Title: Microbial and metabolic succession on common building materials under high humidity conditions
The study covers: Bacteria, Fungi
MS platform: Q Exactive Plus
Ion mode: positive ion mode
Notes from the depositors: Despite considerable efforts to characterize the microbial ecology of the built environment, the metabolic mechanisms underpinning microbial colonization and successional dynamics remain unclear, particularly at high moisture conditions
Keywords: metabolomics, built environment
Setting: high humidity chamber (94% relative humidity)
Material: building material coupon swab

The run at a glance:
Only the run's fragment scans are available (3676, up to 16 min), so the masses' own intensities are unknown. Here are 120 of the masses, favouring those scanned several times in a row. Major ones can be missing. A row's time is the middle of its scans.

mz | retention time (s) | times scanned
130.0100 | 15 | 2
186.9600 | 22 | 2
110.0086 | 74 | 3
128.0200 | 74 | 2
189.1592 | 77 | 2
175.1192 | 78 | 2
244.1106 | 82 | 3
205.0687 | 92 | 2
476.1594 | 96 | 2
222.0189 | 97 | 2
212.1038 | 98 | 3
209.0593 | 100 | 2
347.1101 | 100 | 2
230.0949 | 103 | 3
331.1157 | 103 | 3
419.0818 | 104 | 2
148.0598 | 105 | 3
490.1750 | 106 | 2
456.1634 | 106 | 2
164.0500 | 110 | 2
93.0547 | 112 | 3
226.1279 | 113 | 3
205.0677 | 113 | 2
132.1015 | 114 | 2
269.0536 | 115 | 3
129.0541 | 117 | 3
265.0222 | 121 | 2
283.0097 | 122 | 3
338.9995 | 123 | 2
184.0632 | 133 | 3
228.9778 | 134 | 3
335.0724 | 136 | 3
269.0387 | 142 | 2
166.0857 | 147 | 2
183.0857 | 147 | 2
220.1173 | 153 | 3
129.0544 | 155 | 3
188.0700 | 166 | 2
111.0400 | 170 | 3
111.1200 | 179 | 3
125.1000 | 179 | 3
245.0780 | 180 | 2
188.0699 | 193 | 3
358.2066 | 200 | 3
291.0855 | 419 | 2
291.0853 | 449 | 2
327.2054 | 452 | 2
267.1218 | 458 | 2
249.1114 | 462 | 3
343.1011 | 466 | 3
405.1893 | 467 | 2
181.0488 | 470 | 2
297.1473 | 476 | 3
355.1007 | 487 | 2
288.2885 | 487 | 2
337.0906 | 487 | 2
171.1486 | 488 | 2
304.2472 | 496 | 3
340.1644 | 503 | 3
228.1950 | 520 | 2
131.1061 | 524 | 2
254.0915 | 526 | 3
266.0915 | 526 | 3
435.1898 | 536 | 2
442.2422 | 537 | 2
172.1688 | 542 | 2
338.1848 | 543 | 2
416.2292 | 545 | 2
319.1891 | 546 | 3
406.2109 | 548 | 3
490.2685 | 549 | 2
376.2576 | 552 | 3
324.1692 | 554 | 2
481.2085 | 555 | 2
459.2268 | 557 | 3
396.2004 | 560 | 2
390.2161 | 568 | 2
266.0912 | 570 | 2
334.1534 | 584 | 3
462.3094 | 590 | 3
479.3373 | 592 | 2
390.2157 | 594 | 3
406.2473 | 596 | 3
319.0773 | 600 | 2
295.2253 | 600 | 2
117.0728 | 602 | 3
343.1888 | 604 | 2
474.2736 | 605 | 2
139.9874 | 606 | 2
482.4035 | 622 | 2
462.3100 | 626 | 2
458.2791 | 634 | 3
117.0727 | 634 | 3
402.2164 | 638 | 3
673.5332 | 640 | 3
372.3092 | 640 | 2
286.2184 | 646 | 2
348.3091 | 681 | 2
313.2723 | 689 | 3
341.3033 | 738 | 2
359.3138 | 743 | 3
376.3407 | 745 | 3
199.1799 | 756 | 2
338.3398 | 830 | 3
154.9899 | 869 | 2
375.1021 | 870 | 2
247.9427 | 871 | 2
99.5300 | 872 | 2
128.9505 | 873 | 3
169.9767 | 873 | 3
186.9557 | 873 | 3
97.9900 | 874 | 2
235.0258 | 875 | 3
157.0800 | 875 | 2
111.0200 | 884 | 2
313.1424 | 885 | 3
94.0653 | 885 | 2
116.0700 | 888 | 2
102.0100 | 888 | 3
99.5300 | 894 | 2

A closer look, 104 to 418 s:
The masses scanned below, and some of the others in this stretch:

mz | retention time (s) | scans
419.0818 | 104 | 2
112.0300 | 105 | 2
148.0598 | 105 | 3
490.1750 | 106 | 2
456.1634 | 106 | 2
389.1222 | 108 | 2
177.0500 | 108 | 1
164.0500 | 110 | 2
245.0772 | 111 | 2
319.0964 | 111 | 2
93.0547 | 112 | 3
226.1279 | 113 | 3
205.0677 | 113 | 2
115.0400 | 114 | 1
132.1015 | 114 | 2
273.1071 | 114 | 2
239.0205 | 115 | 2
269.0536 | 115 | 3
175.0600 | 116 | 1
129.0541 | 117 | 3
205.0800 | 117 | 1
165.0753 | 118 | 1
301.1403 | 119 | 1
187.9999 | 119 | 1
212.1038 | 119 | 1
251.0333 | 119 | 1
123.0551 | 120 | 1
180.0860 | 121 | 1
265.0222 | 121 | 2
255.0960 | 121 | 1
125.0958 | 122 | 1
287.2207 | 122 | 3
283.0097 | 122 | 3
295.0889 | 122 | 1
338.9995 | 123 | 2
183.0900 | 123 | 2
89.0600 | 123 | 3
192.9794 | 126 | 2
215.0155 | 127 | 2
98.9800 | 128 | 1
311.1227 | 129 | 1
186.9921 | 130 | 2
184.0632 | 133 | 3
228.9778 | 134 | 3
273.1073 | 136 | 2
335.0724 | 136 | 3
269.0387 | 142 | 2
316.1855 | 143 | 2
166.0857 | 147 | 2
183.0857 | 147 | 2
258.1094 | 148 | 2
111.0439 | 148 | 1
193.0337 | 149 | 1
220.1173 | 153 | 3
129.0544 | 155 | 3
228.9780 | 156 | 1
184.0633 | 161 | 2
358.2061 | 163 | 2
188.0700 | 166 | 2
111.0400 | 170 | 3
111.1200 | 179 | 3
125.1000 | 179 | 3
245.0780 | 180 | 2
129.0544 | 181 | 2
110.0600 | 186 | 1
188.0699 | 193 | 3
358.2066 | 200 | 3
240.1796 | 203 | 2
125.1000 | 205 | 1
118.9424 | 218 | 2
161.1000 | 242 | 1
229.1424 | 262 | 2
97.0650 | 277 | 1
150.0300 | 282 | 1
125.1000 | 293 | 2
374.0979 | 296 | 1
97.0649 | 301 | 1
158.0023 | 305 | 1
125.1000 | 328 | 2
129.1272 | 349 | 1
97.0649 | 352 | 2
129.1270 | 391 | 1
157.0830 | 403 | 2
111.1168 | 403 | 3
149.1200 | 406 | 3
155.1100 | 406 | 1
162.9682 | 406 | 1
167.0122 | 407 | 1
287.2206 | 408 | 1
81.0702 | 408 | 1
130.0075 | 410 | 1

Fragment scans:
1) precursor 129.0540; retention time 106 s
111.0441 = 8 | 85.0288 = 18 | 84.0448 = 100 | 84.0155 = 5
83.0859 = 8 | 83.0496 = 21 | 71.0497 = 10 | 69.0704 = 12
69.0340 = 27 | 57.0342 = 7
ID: The ion is C6H9O3+. May be an in-source fragment. Some main peaks are unassigned, so the spectrum may be mixed.

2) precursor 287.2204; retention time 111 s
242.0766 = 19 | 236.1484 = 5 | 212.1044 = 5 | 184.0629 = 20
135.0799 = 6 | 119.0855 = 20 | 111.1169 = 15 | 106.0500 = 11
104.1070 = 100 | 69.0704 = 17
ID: The ion is C16H31O4+. This scan alone may not settle the call. Some main peaks are unassigned, so the spectrum may be mixed.

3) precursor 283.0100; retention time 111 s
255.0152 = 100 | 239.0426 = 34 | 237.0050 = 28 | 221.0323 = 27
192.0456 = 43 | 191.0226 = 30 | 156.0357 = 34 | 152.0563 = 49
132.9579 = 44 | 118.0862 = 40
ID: Reads as metal adduct ion. Confidence 0.58.

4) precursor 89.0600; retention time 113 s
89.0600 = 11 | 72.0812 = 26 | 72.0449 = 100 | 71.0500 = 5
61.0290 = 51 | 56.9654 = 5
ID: The ion is C4H9O2+. This scan alone may not settle the call. Some main peaks are unassigned, so the spectrum may be mixed.

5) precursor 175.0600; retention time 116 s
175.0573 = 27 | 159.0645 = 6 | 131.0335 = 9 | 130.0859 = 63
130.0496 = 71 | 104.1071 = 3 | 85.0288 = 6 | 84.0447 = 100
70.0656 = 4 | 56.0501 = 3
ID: Fragments with one fitting formula: 130.0496 C5H8NO3+, 85.0288 C4H5O2+, 84.0447 C4H6NO+. Often a marker: 84.0447 (glutamate or glutamine fragment); isomers are possible.

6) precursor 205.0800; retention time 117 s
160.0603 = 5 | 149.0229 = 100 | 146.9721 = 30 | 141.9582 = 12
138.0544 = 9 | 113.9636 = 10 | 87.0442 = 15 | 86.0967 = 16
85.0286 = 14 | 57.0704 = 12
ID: No annotation.

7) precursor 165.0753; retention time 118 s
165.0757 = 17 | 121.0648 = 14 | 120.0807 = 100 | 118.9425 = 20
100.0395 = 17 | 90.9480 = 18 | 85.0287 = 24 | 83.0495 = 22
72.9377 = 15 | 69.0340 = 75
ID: Fragments with one fitting formula: 100.0395 C4H6NO2+.

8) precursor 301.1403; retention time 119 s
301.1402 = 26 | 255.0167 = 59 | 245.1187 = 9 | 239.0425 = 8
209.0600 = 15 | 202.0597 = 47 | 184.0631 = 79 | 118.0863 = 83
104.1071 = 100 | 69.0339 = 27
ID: Fragments with one fitting formula: 118.0863 C5H12NO2+, 104.1071 C5H14NO+, 69.0339 C4H5O+. Often a marker: 104.1071 (choline); isomers are possible.

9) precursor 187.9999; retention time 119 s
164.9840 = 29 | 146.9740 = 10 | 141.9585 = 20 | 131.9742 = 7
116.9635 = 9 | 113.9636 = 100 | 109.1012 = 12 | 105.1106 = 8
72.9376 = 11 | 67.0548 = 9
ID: Likely iron adduct ion: FeC5H10NO3+. Confidence 0.91.

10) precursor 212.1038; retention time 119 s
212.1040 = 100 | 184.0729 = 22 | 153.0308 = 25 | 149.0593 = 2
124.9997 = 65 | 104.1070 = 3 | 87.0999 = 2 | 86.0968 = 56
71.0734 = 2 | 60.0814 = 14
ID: [M]+ of C7H19NO4P, probably 2-[ethoxy(hydroxy)phosphoryl]oxyethyl-trimethylazanium, CCOP(=O)(O)OCC[N+](C)(C)C. Confidence 0.79.
Candidates for C7H19NO4P [M]+, with the chance of each:
- 2-[ethoxy(hydroxy)phosphoryl]oxyethyl-trimethylazanium, CCOP(=O)(O)OCC[N+](C)(C)C: 0.79
- something else: 0.21
Peak formulas, by exact mass:
- 212.1040 precursor
- 184.0729 C5H15NO4P+ phosphocholine head group
- 153.0308 C4H10O4P+ (*CCOP(=O)(O)OCC)
- 124.9997 C2H6O4P+ loss of C5H13N
- 104.1070 C5H14NO+ choline
- 86.0968 C5H12N+
- 60.0814 C3H10N+ protonated trimethylamine

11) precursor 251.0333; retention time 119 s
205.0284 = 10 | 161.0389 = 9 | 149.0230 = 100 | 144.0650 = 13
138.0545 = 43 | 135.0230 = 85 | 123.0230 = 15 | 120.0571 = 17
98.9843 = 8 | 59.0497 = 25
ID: Fragments with one fitting formula: 144.0650 C6H10NO3+, 59.0497 C3H7O+.

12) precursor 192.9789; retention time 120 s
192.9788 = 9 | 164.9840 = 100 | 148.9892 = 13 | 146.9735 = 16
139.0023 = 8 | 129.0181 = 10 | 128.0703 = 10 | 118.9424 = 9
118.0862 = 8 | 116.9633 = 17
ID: Likely iron adduct ion: FeC4H9O5+. Confidence 0.80.

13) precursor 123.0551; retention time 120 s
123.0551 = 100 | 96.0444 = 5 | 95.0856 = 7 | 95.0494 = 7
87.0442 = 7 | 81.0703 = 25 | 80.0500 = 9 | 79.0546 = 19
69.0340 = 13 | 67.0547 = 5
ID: The ion is C6H7N2O+.

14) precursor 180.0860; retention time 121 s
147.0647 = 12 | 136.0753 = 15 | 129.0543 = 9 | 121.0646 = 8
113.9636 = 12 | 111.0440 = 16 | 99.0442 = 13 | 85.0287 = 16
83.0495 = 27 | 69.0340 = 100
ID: The ion is C6H14NO5+. Confidence 0.96.
Peak formulas, by exact mass:
- 99.0442 C5H7O2+
- 85.0287 C4H5O2+
- 83.0495 C5H7O+
- 69.0340 C4H5O+

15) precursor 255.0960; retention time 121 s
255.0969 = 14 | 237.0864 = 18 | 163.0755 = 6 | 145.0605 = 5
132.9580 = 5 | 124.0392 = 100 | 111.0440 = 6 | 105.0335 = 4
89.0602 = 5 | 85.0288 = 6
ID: Tentative composition C11H15N2O5+. Confidence 0.51.
Peak formulas, by exact mass:
- 255.0969 precursor
- 237.0864 C11H13N2O4+ loss of H2O
- 163.0755 C10H11O2+ loss of CH4N2O3
- 145.0605 C5H9N2O3+
- 124.0392 C6H6NO2+
- 111.0440 C6H7O2+
- 105.0335 C7H5O+
- 89.0602 C4H9O2+
- 85.0288 C4H5O2+

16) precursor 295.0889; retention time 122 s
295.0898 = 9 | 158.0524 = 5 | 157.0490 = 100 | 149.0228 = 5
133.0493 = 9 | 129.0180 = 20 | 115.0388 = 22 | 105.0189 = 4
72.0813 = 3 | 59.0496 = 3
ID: The ion is C11H16N2NaO6+. Confidence 0.93. Likely class: Carboxylic acids and derivatives. Another ion of the same compound would help confirm this.
Peak formulas, by exact mass:
- 295.0898 precursor
- 157.0490 C7H9O4+
- 149.0228 C8H5O3+
- 133.0493 C5H9O4+
- 129.0180 C5H5O4+
- 115.0388 C5H7O3+

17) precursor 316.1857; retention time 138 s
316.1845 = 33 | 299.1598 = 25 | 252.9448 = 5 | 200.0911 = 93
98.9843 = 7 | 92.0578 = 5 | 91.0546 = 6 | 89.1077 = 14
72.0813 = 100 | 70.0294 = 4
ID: C14H26N3O5+; most likely C14H25N3O5 as [M+H]+. No structure assigned. Confidence 0.97. Likely class: Carboxylic acids and derivatives.
Candidates for C14H25N3O5 [M+H]+, with the chance of each:
- CC(C)CC(NC(=O)C1OC1C(=O)O)C(=O)NCCCCN: 0.37
- CCC(C)C(NC(=O)C1OC1C(=O)O)C(=O)NCCCCN: 0.11
- something else: 0.52
Peak formulas, by exact mass:
- 316.1845 precursor
- 299.1598 C14H23N2O5+ loss of NH3
- 200.0911 C9H14NO4+
- 91.0546 C7H7+
- 89.1077 C4H13N2+
- 72.0813 C4H10N+
- 70.0294 C3H4NO+

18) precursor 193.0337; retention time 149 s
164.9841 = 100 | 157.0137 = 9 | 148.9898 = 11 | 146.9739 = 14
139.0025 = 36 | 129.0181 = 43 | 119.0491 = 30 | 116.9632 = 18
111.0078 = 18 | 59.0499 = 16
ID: [M+H]+ of C6H8O7; best candidate, uncertain: Citric acid, O=C(O)CC(O)(CC(=O)O)C(=O)O. Some main peaks are unassigned, so the spectrum may be mixed.

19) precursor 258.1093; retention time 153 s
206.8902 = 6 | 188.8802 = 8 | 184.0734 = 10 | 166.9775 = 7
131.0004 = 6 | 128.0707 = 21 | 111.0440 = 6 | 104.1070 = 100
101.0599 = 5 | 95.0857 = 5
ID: The ion is C8H21NO6P+. Confidence 0.96.
Peak formulas, by exact mass:
- 184.0734 C5H15NO4P+ loss of C3H6O2
- 128.0707 C6H10NO2+
- 111.0440 C6H7O2+
- 104.1070 C5H14NO+
- 101.0599 C5H9O2+
- 95.0857 C7H11+

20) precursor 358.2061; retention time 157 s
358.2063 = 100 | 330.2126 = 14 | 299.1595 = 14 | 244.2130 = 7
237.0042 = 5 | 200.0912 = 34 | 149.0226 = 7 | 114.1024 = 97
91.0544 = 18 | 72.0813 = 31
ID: C15H27N5O5, [M+H]+: 3-[[(2S)-1-(4-carbamimidamidobutylamino)-4-methyl-1-oxopentan-2-yl]carbamoyl]oxirane-2-carboxylic acid or an isomer (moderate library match). CC(C)CC(NC(=O)C1OC1C(=O)O)C(=O)NCCCCN=C(N)N. Compound class: Organoheterocyclic compounds > Epoxides.
Peak formulas, by exact mass:
- 358.2063 precursor
- 330.2126 C14H28N5O4+ loss of CO
- 299.1595 C14H23N2O5+ loss of CH5N3
- 244.2130 C11H26N5O+
- 200.0912 C9H14NO4+
- 114.1024 C5H12N3+
- 72.0813 C4H10N+

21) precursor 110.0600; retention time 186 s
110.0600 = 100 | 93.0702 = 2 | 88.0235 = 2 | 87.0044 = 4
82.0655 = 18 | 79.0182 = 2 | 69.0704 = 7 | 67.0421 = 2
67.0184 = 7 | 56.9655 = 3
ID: Tentative composition C6H8NO+. Confidence 0.65.
Peak formulas, by exact mass:
- 110.0600 precursor
- 82.0655 C5H8N+ loss of CO
- 79.0182 C5H3O+ loss of CH5N
- 67.0184 C4H3O+ loss of C2H5N

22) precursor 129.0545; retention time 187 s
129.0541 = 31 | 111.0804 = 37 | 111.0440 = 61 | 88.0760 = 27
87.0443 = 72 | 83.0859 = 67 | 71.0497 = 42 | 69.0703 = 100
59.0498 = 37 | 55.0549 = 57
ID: Neutral losses: H2O to 111.0440, C2H2O to 87.0443, C2H2O3 to 55.0549. Fragments with one fitting formula: 87.0443 C4H7O2+, 71.0497 C4H7O+, 69.0703 C5H9+, 59.0498 C3H7O+, 55.0549 C4H7+.

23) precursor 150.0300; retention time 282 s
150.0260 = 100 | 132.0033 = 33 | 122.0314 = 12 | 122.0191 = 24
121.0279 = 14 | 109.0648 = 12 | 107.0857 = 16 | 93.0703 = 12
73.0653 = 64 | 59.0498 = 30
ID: Fragments with one fitting formula: 73.0653 C4H9O+.

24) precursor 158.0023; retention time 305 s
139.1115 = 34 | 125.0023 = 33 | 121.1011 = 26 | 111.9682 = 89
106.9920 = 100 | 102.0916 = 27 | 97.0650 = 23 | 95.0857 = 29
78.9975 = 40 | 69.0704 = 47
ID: Not annotated.

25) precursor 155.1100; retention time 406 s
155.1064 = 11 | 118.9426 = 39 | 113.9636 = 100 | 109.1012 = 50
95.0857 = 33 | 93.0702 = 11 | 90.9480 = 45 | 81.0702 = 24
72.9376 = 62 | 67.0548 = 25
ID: Unassigned.

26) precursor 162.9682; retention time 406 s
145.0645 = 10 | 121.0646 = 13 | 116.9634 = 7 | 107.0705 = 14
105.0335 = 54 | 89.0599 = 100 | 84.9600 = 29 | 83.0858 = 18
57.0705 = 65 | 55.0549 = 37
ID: Unknown.

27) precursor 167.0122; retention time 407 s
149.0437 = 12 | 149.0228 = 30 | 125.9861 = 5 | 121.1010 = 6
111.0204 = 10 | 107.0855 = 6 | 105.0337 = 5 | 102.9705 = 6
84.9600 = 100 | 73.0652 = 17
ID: Unknown.

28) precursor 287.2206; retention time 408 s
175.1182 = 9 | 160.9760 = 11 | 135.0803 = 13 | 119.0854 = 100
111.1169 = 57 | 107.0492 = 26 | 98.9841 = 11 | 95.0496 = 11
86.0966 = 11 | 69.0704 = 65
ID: Fragments with one fitting formula: 111.1169 C8H15+, 86.0966 C5H12N+, 69.0704 C5H9+.

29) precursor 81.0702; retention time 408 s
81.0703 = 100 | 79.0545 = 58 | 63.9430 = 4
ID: Tentative composition C6H9+.

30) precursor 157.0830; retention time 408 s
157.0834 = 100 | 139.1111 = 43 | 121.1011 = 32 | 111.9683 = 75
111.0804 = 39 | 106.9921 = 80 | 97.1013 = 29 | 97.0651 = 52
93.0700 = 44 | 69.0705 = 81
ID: Tentative composition C6H14NaO3+. Another ion of the same compound would help confirm this. Some main peaks are unassigned, so the spectrum may be mixed.

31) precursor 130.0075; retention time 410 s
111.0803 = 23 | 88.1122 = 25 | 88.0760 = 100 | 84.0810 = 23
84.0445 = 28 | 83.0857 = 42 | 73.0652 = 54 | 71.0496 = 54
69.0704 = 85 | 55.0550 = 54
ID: Unknown.

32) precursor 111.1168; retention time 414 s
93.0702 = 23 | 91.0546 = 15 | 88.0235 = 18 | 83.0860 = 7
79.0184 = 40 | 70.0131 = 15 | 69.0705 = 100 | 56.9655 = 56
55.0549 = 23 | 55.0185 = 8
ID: The ion is C8H15+. This scan alone may not settle the call.

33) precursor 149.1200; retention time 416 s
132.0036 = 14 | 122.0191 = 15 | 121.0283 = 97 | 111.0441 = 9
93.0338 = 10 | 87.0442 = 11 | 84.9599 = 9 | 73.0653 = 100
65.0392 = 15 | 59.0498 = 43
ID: Unassigned.

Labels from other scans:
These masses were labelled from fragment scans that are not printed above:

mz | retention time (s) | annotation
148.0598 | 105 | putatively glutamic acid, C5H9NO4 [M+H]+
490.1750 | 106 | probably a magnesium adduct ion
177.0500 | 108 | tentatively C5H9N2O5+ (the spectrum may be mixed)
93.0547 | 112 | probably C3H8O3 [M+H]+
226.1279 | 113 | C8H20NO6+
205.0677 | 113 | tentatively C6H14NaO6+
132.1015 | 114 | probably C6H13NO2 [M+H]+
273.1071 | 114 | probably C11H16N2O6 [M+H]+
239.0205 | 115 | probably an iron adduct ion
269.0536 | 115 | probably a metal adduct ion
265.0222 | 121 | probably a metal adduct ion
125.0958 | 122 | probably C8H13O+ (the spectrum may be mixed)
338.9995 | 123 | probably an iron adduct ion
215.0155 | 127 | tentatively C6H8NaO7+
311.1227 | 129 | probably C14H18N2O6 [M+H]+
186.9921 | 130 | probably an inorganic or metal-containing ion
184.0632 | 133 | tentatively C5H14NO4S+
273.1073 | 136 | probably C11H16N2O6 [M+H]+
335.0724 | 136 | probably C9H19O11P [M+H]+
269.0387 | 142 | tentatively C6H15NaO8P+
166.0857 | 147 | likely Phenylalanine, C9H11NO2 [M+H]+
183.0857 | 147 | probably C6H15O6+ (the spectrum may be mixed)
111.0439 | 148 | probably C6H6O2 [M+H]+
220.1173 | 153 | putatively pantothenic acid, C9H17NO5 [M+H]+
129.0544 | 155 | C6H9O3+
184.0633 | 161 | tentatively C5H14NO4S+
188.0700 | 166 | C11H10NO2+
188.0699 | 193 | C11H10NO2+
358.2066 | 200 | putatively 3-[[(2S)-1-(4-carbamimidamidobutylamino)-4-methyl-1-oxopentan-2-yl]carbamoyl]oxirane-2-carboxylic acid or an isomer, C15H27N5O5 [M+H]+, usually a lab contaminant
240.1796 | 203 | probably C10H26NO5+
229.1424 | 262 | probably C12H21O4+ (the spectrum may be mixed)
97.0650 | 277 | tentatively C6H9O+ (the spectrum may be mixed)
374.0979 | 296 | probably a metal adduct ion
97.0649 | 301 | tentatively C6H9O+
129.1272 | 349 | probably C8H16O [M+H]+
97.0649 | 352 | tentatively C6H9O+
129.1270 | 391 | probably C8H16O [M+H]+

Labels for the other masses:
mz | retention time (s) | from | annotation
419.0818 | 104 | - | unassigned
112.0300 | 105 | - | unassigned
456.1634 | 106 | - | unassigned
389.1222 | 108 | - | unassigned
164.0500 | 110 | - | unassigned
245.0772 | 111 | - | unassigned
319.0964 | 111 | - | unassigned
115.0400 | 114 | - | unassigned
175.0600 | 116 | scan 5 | unassigned
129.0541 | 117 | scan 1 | probably C6H9O3+ (the spectrum may be mixed)
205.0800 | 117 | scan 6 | unassigned
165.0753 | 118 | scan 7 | unassigned
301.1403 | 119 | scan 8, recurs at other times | unassigned (perhaps background, or a peak's tail)
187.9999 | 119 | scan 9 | probably an iron adduct ion
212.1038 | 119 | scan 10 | likely 2-[ethoxy(hydroxy)phosphoryl]oxyethyl-trimethylazanium, C7H19NO4P [M]+
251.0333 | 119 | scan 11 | unassigned
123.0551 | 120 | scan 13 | probably C6H7N2O+
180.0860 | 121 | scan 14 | C6H14NO5+
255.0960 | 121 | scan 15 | tentatively C11H15N2O5+
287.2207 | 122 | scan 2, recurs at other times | probably C16H31O4+ (the spectrum may be mixed) (perhaps background, or a peak's tail)
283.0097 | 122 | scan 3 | probably a metal adduct ion
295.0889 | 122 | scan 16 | probably C11H16N2NaO6+
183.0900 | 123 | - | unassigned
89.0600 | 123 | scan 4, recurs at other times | probably C4H9O2+ (the spectrum may be mixed) (perhaps background, or a peak's tail)
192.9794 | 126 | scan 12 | probably an iron adduct ion
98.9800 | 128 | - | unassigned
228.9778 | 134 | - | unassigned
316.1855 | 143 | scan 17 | probably C14H25N3O5 [M+H]+
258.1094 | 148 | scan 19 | C8H21NO6P+
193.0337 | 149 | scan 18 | tentatively Citric acid, C6H8O7 [M+H]+ (the spectrum may be mixed)
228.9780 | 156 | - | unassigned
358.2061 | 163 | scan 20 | tentatively 3-[[(2S)-1-(4-carbamimidamidobutylamino)-4-methyl-1-oxopentan-2-yl]carbamoyl]oxirane-2-carboxylic acid or an isomer, C15H27N5O5 [M+H]+, usually a lab contaminant
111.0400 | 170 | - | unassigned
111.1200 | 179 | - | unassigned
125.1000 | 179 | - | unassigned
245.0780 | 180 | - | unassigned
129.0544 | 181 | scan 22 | unassigned
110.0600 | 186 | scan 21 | tentatively C6H8NO+
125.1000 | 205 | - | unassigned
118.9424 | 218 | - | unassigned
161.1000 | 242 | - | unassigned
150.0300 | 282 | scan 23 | unassigned
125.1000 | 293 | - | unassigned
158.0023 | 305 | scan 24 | unassigned
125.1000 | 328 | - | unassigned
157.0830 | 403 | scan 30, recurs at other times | tentatively C6H14NaO3+ (the spectrum may be mixed) (perhaps background, or a peak's tail)
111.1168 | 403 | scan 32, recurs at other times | probably C8H15+ (perhaps background, or a peak's tail)
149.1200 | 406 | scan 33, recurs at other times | unassigned (perhaps background, or a peak's tail)
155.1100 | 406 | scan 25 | unassigned
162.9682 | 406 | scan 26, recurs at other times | unassigned (perhaps background, or a peak's tail)
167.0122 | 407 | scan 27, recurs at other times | unassigned (perhaps background, or a peak's tail)
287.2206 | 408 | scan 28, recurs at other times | unassigned (perhaps background, or a peak's tail)
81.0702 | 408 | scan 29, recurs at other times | tentatively C6H9+ (perhaps background, or a peak's tail)
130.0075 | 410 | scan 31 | unassigned